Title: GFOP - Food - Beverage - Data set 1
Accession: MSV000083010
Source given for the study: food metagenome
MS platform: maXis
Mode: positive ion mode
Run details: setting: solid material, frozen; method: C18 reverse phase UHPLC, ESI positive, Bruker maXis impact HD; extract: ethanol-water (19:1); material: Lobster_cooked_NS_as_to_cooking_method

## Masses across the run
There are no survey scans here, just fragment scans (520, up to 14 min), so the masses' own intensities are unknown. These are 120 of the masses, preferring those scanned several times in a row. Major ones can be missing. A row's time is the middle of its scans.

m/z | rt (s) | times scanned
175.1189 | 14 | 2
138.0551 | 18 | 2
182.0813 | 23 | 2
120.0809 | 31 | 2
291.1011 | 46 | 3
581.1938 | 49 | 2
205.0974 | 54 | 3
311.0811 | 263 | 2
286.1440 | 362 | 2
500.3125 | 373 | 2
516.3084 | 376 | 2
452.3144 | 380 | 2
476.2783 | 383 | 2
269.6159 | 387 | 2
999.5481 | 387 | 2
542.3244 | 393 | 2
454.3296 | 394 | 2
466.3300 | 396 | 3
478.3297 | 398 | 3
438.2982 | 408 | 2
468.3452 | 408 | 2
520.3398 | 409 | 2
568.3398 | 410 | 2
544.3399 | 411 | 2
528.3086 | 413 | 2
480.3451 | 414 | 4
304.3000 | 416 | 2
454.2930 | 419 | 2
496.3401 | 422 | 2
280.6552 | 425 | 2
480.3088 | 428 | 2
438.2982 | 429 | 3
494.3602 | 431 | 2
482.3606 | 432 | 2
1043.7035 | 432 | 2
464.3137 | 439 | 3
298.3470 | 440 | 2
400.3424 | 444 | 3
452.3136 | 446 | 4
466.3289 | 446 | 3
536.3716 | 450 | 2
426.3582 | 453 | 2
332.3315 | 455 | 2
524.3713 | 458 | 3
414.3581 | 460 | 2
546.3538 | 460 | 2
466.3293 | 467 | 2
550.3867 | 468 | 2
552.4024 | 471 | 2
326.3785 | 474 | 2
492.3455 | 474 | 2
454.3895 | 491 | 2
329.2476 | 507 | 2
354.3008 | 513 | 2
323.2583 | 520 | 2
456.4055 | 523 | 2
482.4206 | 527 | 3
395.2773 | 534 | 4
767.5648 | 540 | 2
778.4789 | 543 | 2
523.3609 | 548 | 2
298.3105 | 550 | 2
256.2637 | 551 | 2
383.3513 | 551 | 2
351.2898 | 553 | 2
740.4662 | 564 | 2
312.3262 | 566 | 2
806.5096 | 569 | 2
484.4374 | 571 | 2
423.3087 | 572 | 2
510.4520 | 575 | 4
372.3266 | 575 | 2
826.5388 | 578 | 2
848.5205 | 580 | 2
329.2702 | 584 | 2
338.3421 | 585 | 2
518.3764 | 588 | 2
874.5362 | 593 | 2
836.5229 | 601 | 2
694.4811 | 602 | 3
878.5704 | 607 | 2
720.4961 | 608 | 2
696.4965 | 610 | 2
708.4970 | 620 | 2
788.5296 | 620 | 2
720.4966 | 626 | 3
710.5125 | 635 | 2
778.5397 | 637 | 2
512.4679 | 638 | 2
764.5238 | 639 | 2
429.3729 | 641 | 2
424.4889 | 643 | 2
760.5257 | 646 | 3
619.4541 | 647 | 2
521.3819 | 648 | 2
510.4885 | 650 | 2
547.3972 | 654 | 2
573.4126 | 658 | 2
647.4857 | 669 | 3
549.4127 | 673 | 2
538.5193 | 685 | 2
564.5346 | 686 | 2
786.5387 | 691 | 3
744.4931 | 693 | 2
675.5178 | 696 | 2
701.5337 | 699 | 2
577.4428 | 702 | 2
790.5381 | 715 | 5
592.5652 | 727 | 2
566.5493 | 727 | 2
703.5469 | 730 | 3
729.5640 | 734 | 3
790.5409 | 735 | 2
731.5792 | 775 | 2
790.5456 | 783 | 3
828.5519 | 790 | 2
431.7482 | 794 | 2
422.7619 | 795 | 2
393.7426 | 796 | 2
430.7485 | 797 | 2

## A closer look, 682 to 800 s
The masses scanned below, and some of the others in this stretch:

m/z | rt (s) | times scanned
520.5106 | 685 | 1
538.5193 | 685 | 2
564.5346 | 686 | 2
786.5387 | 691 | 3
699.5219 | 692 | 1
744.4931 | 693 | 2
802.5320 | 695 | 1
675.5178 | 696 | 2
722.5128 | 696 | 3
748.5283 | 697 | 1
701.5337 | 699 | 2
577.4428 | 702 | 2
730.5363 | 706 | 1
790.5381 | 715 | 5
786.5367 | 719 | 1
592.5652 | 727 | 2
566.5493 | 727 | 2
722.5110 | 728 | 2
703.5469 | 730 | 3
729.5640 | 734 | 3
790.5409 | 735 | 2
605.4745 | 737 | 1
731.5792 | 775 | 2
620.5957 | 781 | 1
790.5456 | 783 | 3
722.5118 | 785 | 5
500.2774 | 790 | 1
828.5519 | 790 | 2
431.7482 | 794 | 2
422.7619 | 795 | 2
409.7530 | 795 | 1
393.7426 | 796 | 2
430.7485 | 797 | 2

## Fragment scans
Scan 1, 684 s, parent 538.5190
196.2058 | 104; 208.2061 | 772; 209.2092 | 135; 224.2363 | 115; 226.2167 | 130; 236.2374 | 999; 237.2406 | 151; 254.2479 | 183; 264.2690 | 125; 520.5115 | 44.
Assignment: A weak lead: Cer 34:1;O2, C34H67NO3, [M+H]+. A better scan would help confirm this. Estimated probability 0.59.
Assigned peaks: 520.5115 C34H66NO2+; 264.2690 C18H34N+; 254.2479 C16H32NO+; 236.2374 C16H30N+; 226.2167 C14H28NO+; 208.2061 C14H26N+; 196.2058 C13H26N+

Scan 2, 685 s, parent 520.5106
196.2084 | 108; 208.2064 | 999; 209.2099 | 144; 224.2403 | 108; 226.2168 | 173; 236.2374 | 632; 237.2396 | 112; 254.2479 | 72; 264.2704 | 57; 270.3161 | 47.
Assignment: Comes out with scan 1, and together they fit one molecule, C34H67NO3, as [M+H]+ there and [M+H-H2O]+ here. Probably Cer 34:1;O2, C34H67NO3, as [M+H-H2O]+. Estimated probability 0.75.
Assigned peaks: 270.3161 C18H40N+; 254.2479 C16H32NO+; 236.2374 C16H30N+; 226.2168 C14H28NO+; 208.2064 C14H26N+

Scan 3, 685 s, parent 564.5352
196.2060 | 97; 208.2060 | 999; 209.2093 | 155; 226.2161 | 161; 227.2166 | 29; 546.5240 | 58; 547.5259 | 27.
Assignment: A weak lead: Cer 36:2;O2, C36H69NO3, [M+H]+. Estimated probability 0.64.
Assigned peaks: 546.5240 C36H68NO2+; 226.2161 C14H28NO+; 208.2060 C14H26N+; 196.2060 C13H26N+

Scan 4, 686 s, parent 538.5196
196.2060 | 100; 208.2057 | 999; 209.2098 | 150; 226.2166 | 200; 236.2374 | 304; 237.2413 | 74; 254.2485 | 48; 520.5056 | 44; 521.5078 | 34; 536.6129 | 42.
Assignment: Comes out with scan 2, and the two masses fit one molecule, C34H67NO3, as [M+H-H2O]+ there and [M+H]+ here. A weak lead: Cer 34:1;O2, C34H67NO3, [M+H]+. Estimated probability 0.68.
Assigned peaks: 254.2485 C16H32NO+; 236.2374 C16H30N+; 226.2166 C14H28NO+; 208.2057 C14H26N+; 196.2060 C13H26N+

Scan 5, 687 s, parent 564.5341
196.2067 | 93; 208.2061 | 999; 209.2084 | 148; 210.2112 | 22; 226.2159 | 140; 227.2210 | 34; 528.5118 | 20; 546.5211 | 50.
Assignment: A weak lead: Cer 36:2;O2, C36H69NO3, [M+H]+. Estimated probability 0.64.
Assigned peaks: 208.2061 C14H26N+; 196.2067 C13H26N+

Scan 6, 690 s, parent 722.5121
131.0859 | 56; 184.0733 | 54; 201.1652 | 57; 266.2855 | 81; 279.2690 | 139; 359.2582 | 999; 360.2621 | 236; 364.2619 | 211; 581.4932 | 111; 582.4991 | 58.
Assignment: The ion is C41H73NO7P+. Estimated probability 1.00.
Assigned peaks: 581.4932 C39H65O3+; 364.2619 C18H39NO4P+; 359.2582 C23H35O3+; 279.2690 C19H35O+; 266.2855 C18H36N+; 131.0859 C10H11+

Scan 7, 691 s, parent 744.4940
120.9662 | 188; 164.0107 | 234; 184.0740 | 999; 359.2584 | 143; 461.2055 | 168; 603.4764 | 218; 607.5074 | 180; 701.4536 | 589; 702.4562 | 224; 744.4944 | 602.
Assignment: The ion is C41H72NNaO7P+. Estimated probability 0.98.
Assigned peaks: 744.4944 precursor; 701.4536 C39H67NaO7P+; 607.5074 C39H68NaO3+; 359.2584 C23H35O3+

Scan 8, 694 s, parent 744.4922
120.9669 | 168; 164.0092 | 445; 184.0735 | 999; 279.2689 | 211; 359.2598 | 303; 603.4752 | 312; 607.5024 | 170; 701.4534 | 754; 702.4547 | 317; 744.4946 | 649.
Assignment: The ion is C41H72NNaO7P+. Estimated probability 0.98.
Assigned peaks: 744.4946 precursor; 701.4534 C39H67NaO7P+; 603.4752 C39H64NaO3+; 359.2598 C23H35O3+; 279.2689 C19H35O+; 164.0092 C2H8NNaO4P+

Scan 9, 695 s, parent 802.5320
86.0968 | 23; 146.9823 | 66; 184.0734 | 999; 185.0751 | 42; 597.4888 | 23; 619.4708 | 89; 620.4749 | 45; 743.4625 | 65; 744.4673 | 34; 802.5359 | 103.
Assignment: The ion is C44H78NNaO8P+. Estimated probability 0.94. Likely class: Glycerophospholipids.
Assigned peaks: 802.5359 precursor; 743.4625 C41H69NaO8P+; 146.9823 C2H5NaO4P+

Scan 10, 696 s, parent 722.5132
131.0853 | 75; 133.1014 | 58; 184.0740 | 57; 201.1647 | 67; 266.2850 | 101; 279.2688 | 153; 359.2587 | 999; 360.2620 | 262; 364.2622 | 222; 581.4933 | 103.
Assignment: The ion is C41H73NO7P+. Estimated probability 1.00.
Assigned peaks: 581.4933 C39H65O3+; 364.2622 C18H39NO4P+; 359.2587 C23H35O3+; 279.2688 C19H35O+; 266.2850 C18H36N+; 201.1647 C15H21+; 133.1014 C10H13+; 131.0853 C10H11+

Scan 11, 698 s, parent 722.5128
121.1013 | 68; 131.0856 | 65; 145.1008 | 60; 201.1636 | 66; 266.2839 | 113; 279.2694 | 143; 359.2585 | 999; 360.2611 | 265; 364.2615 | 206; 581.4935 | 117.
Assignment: C41H73NO7P+; most likely C41H72NO7P as [M+H]+. No structure assigned. Estimated probability 1.00. Likely class: Glycerophospholipids.
Assigned peaks: 581.4935 C39H65O3+; 364.2615 C18H39NO4P+; 359.2585 C23H35O3+; 279.2694 C19H35O+; 266.2839 C18H36N+; 201.1636 C15H21+; 145.1008 C11H13+; 131.0856 C10H11+; 121.1013 C9H13+

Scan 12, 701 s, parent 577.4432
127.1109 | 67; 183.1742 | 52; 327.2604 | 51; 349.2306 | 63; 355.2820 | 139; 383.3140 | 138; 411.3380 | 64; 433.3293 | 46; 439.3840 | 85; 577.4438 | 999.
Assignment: Ion formula probably C33H62NaO6+.
Assigned peaks: 577.4438 precursor; 433.3293 C25H46NaO4+; 383.3140 C21H44NaO4+; 355.2820 C19H40NaO4+; 183.1742 C12H23O+

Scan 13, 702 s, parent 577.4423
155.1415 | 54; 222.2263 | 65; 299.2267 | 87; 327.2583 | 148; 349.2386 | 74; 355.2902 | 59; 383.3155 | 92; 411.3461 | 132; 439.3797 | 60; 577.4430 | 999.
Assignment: The ion is C33H62NaO6+. A better scan would help confirm this.

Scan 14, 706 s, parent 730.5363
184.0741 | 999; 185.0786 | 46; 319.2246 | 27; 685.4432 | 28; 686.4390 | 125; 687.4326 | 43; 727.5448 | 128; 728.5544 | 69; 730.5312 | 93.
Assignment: PC 32:2, C40H76NO8P, [M+H]+; phosphatidylcholine by its class-specific fragments.

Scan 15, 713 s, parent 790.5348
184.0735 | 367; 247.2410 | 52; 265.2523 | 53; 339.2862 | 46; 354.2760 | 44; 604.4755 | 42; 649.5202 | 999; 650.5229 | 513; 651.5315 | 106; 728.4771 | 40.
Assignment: The ion is C45H77NO8P+. Estimated probability 1.00. Likely class: Glycerophospholipids.
Assigned peaks: 649.5202 C43H69O4+; 604.4755 C40H62NO3+; 265.2523 C18H33O+

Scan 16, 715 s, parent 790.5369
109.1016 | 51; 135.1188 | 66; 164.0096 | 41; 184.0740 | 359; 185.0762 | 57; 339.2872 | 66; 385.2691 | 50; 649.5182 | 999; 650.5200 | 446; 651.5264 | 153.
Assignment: The ion is C45H77NO8P+.

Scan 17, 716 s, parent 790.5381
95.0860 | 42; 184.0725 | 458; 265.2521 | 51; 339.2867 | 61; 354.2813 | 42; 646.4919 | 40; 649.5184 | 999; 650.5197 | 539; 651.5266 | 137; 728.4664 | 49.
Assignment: The ion is C45H77NO8P+. Estimated probability 1.00.
Assigned peaks: 728.4664 C42H67NO7P+; 95.0860 C7H11+

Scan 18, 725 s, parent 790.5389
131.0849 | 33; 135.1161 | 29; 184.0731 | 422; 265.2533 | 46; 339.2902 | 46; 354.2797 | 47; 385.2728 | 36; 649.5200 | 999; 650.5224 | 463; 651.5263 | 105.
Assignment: The ion is C45H77NO8P+. Estimated probability 1.00.
Assigned peaks: 649.5200 C43H69O4+; 354.2797 C24H36NO+; 339.2902 C21H39O3+; 265.2533 C18H33O+

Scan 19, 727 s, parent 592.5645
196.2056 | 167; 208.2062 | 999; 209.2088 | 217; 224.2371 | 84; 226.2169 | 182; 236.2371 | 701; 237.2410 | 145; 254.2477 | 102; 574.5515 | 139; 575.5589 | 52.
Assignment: A weak lead: Cer 38:2;O2, C38H73NO3, [M+H]+. Estimated probability 0.63.
Assigned peaks: 254.2477 C16H32NO+; 236.2371 C16H30N+; 226.2169 C14H28NO+; 224.2371 C15H30N+; 208.2062 C14H26N+; 196.2056 C13H26N+

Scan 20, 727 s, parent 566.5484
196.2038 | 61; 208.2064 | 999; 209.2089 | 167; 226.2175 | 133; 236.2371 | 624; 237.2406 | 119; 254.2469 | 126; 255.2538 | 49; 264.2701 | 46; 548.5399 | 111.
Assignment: C36H72NO3+; most likely C36H71NO3 as [M+H]+. No structure assigned. Estimated probability 0.99. Likely class: Sphingolipids.
Assigned peaks: 548.5399 C36H70NO2+; 264.2701 C18H34N+; 236.2371 C16H30N+; 226.2175 C14H28NO+; 208.2064 C14H26N+

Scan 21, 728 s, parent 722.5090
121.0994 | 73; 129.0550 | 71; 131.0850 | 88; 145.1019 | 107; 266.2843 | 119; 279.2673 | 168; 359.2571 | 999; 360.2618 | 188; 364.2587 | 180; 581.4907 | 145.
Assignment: The ion is C41H73NO7P+.

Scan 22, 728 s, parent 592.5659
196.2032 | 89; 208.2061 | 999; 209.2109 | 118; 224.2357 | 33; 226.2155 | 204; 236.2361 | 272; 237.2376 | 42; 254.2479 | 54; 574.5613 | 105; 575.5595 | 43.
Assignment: A weak lead: Cer 38:2;O2, C38H73NO3, [M+H]+. A better scan would help confirm this. Estimated probability 0.59.
Assigned peaks: 254.2479 C16H32NO+; 208.2061 C14H26N+

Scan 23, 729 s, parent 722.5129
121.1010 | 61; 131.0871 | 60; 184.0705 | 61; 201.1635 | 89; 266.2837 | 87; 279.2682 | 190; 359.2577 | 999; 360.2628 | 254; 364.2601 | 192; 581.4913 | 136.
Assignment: The ion is C41H73NO7P+. Estimated probability 1.00. Likely class: Glycerophospholipids.
Assigned peaks: 359.2577 C23H35O3+; 279.2682 C19H35O+; 201.1635 C15H21+; 121.1010 C9H13+

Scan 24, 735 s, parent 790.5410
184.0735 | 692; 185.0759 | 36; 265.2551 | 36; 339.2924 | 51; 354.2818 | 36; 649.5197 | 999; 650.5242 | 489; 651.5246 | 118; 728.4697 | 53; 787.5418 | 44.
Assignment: The ion is C45H77NO8P+. Estimated probability 1.00. Likely class: Glycerophospholipids.
Assigned peaks: 649.5197 C43H69O4+

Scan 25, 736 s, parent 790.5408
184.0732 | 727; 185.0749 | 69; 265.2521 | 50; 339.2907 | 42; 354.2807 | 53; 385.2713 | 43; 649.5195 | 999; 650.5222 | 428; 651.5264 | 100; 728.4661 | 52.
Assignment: The ion is C45H77NO8P+. Estimated probability 1.00. Likely class: Glycerophospholipids.
Assigned peaks: 728.4661 C42H67NO7P+; 649.5195 C43H69O4+; 385.2713 C18H42O6P+; 354.2807 C24H36NO+; 339.2907 C21H39O3+; 265.2521 C18H33O+

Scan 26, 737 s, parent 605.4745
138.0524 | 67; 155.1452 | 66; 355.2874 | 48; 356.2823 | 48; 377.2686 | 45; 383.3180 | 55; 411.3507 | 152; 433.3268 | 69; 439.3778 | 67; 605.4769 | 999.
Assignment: The ion is C35H66NaO6+. A better scan would help confirm this.

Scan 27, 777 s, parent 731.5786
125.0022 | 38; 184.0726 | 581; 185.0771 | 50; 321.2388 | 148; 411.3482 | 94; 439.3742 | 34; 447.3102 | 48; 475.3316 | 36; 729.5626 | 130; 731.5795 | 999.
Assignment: Ion formula probably C41H81NO7P+. What was isolated is the M+1 isotope of that ion. Estimated probability 0.65.

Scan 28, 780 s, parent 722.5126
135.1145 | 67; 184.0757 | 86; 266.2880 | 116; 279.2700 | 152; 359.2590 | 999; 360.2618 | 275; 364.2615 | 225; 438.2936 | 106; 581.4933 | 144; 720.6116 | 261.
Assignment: The ion is C41H73NO7P+. Estimated probability 1.00.
Assigned peaks: 581.4933 C39H65O3+; 364.2615 C18H39NO4P+; 359.2590 C23H35O3+

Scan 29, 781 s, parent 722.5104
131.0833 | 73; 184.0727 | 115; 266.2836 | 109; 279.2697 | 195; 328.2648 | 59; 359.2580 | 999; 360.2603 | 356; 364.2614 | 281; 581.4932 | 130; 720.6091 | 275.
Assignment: The ion is C41H73NO7P+. Estimated probability 1.00. Likely class: Glycerophospholipids.
Assigned peaks: 581.4932 C39H65O3+; 364.2614 C18H39NO4P+; 359.2580 C23H35O3+; 328.2648 C22H34NO+; 279.2697 C19H35O+

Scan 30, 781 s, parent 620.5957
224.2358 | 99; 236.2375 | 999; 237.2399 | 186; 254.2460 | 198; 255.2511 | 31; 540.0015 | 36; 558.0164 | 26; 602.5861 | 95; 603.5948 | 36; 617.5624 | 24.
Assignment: A weak lead: Cer 40:2;O2, C40H77NO3, [M+H]+. Estimated probability 0.53.
Assigned peaks: 602.5861 C40H76NO2+; 236.2375 C16H30N+

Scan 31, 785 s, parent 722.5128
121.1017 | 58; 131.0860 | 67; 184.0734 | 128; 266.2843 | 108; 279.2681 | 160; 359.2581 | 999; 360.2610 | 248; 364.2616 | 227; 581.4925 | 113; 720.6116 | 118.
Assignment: The ion is C41H73NO7P+. Estimated probability 1.00.
Assigned peaks: 364.2616 C18H39NO4P+; 359.2581 C23H35O3+; 279.2681 C19H35O+; 266.2843 C18H36N+; 131.0860 C10H11+; 121.1017 C9H13+

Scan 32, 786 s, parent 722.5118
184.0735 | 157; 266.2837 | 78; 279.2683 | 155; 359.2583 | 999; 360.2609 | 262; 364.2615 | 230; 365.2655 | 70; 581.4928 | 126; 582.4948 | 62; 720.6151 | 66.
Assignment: The ion is C41H73NO7P+. Estimated probability 1.00. Likely class: Glycerophospholipids.
Assigned peaks: 581.4928 C39H65O3+; 364.2615 C18H39NO4P+; 359.2583 C23H35O3+; 279.2683 C19H35O+

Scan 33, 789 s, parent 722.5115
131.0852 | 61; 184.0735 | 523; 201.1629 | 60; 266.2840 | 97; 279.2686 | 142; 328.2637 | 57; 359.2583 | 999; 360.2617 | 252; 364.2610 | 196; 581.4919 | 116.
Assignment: The ion is C41H73NO7P+. Estimated probability 1.00.
Assigned peaks: 364.2610 C18H39NO4P+; 359.2583 C23H35O3+; 328.2637 C22H34NO+; 279.2686 C19H35O+; 266.2840 C18H36N+; 131.0852 C10H11+

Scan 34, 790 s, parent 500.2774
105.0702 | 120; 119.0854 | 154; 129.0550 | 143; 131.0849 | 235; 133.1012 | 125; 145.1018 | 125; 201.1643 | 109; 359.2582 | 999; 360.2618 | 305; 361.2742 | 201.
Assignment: Lipid: LPE 20:5 (C25H42NO7P, [M+H]+).
Assigned peaks: 361.2742 C23H37O3+; 359.2582 C23H35O3+; 201.1643 C15H21+; 145.1018 C11H13+; 133.1012 C10H13+; 131.0849 C10H11+; 129.0550 C6H9O3+; 119.0854 C9H11+; 105.0702 C8H9+

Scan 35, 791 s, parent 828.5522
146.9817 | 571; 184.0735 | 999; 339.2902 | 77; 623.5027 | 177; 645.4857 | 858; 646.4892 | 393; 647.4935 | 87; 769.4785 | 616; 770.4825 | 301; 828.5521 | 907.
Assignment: Ion formula probably C46H80NNaO8P+. Estimated probability 0.89.
Assigned peaks: 828.5521 precursor; 769.4785 C43H71NaO8P+; 339.2902 C21H39O3+; 146.9817 C2H5NaO4P+

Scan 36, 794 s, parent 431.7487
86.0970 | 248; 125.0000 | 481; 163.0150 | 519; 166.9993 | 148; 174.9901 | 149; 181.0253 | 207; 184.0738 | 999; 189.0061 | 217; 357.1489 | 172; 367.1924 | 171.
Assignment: Fragments with one fitting formula: 86.0970 C5H12N+. No formula scored well. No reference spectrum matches.

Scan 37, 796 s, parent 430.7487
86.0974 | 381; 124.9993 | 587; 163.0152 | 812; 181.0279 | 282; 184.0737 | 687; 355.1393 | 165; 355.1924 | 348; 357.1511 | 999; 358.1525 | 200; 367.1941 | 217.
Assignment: No formula scored well. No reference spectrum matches.

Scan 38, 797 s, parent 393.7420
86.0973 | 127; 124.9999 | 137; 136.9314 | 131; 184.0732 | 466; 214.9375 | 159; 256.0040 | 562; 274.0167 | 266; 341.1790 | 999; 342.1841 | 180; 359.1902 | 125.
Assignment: No formula scored well. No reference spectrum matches.

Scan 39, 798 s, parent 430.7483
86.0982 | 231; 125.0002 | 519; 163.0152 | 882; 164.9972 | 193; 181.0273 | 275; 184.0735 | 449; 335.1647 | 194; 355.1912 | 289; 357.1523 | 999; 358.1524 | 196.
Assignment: No formula scored well. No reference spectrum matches.

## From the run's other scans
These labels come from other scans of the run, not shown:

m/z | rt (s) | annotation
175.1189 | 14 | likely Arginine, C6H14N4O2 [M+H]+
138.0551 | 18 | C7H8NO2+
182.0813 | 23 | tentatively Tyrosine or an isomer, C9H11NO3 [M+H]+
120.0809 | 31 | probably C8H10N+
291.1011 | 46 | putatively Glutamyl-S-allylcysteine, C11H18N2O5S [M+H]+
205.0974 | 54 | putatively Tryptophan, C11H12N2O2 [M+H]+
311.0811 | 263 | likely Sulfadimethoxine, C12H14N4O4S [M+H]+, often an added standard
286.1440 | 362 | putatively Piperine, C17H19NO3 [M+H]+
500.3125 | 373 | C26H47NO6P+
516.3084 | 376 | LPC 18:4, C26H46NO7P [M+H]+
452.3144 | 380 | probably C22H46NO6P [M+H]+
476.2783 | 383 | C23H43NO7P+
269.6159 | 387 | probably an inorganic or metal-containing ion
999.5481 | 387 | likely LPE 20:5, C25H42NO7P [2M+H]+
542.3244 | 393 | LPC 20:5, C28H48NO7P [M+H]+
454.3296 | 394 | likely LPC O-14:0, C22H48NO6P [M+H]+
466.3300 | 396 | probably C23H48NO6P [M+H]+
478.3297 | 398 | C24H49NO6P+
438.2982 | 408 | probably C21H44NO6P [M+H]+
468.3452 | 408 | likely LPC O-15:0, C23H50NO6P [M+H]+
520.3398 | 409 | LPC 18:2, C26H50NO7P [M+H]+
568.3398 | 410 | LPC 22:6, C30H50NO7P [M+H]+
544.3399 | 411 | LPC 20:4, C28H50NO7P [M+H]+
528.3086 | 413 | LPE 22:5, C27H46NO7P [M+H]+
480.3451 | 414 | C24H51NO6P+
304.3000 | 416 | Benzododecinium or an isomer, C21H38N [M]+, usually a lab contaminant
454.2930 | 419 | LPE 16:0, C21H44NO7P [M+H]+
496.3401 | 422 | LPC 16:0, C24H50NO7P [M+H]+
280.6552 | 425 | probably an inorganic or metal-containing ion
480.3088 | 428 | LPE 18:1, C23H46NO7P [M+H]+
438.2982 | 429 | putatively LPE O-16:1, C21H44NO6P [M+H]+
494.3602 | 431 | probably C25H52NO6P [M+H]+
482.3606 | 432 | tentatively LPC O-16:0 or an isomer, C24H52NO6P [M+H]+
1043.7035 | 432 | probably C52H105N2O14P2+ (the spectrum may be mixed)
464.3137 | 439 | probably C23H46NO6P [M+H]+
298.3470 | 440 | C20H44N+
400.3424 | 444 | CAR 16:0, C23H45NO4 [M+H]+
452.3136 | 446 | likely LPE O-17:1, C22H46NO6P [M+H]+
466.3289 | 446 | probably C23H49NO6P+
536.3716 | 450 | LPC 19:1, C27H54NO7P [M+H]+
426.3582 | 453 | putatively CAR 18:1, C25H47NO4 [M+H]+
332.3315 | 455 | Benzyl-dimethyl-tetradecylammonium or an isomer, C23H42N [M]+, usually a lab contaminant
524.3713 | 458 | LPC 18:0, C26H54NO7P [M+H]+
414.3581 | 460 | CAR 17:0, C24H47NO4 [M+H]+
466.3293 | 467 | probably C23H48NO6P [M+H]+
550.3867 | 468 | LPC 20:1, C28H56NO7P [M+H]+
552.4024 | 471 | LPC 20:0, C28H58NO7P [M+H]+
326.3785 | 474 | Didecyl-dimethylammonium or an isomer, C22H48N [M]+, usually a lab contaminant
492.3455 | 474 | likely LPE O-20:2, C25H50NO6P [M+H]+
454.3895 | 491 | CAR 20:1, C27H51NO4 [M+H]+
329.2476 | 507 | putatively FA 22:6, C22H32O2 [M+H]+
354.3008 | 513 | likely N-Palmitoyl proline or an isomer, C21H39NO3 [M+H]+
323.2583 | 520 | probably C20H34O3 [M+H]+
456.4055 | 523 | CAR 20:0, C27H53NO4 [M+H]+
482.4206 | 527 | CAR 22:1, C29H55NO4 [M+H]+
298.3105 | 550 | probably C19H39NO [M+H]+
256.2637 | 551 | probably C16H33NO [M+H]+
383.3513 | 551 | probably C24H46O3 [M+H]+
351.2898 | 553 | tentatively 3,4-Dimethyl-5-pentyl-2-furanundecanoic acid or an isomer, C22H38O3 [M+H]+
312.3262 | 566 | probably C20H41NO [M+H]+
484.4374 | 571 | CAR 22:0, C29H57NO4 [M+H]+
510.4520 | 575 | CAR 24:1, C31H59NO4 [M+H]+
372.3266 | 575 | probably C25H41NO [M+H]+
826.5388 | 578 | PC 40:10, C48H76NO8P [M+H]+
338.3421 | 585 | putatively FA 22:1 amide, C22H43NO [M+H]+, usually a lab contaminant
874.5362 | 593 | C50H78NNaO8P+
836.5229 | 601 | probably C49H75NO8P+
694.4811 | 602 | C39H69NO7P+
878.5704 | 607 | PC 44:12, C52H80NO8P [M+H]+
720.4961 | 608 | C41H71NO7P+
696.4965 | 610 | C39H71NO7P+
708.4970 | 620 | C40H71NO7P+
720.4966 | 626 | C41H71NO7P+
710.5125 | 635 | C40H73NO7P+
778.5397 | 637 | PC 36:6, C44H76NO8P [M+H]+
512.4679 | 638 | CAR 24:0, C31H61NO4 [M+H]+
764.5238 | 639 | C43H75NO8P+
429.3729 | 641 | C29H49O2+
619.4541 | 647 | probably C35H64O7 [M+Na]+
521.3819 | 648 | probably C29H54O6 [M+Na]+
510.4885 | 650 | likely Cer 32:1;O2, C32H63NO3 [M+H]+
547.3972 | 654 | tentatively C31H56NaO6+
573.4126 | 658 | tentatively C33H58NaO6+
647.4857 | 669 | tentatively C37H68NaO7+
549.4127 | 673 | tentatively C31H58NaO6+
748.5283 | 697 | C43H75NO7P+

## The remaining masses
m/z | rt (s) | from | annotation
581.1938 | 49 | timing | probably [2M+H]+ of the molecule that gives 291.1011 (putatively Glutamyl-S-allylcysteine)
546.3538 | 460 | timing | probably [M+Na]+ of the molecule that gives 524.3713 (LPC 18:0)
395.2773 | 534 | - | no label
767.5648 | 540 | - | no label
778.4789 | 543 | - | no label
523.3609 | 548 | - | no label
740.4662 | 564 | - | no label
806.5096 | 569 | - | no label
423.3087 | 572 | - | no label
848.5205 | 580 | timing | probably [M+Na]+ of the molecule that gives 826.5388 (PC 40:10)
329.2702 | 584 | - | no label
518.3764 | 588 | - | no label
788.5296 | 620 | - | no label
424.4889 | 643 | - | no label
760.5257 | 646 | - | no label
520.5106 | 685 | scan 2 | likely Cer 34:1;O2, C34H67NO3 [M+H-H2O]+
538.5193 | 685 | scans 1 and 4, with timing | probably [M+H]+ of the molecule that gives 520.5106 (likely Cer 34:1;O2)
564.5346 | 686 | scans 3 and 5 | tentatively Cer 36:2;O2, C36H69NO3 [M+H]+
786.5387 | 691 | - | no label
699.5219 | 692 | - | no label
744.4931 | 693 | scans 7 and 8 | C41H72NNaO7P+
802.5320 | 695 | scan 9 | C44H78NNaO8P+
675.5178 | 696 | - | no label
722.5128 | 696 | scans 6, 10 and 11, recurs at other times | probably C41H72NO7P [M+H]+ (perhaps background, or a peak's tail)
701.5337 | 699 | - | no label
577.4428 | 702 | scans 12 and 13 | tentatively C33H62NaO6+
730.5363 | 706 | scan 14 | PC 32:2, C40H76NO8P [M+H]+
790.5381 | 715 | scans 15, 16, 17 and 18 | C45H77NO8P+
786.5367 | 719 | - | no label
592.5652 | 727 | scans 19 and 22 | tentatively Cer 38:2;O2, C38H73NO3 [M+H]+
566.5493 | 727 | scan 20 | probably C36H71NO3 [M+H]+
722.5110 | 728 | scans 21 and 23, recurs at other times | probably C41H73NO7P+ (perhaps background, or a peak's tail)
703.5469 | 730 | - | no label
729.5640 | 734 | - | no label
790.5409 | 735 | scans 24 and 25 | C45H77NO8P+
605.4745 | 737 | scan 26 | probably C35H66NaO6+
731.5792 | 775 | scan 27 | perhaps an isotope peak of C41H81NO7P+
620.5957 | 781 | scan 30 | tentatively Cer 40:2;O2, C40H77NO3 [M+H]+
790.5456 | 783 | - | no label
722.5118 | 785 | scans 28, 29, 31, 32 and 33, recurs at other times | C41H73NO7P+ (perhaps background, or a peak's tail)
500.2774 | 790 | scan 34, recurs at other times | LPE 20:5, C25H42NO7P [M+H]+ (perhaps background, or a peak's tail)
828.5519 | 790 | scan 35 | tentatively C46H80NNaO8P+
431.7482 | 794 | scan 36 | no label
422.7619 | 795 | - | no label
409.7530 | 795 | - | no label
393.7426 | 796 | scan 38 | no label
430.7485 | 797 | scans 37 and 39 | no label

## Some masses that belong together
- At 46 s, 2 masses probably come from one molecule, putatively Glutamyl-S-allylcysteine (C11H18N2O5S): 291.1011 [M+H]+ and 581.1938 [2M+H]+.
- At 458 s, 2 masses probably come from one molecule, LPC 18:0 (C26H54NO7P): 524.3713 [M+H]+ and 546.3538 [M+Na]+.
- At 578 s, 2 masses probably come from one molecule, PC 40:10 (C48H76NO8P): 826.5388 [M+H]+ and 848.5205 [M+Na]+.
- At 685 s, 2 masses probably come from one molecule, likely Cer 34:1;O2 (C34H67NO3): 520.5106 [M+H-H2O]+ and 538.5193 [M+H]+.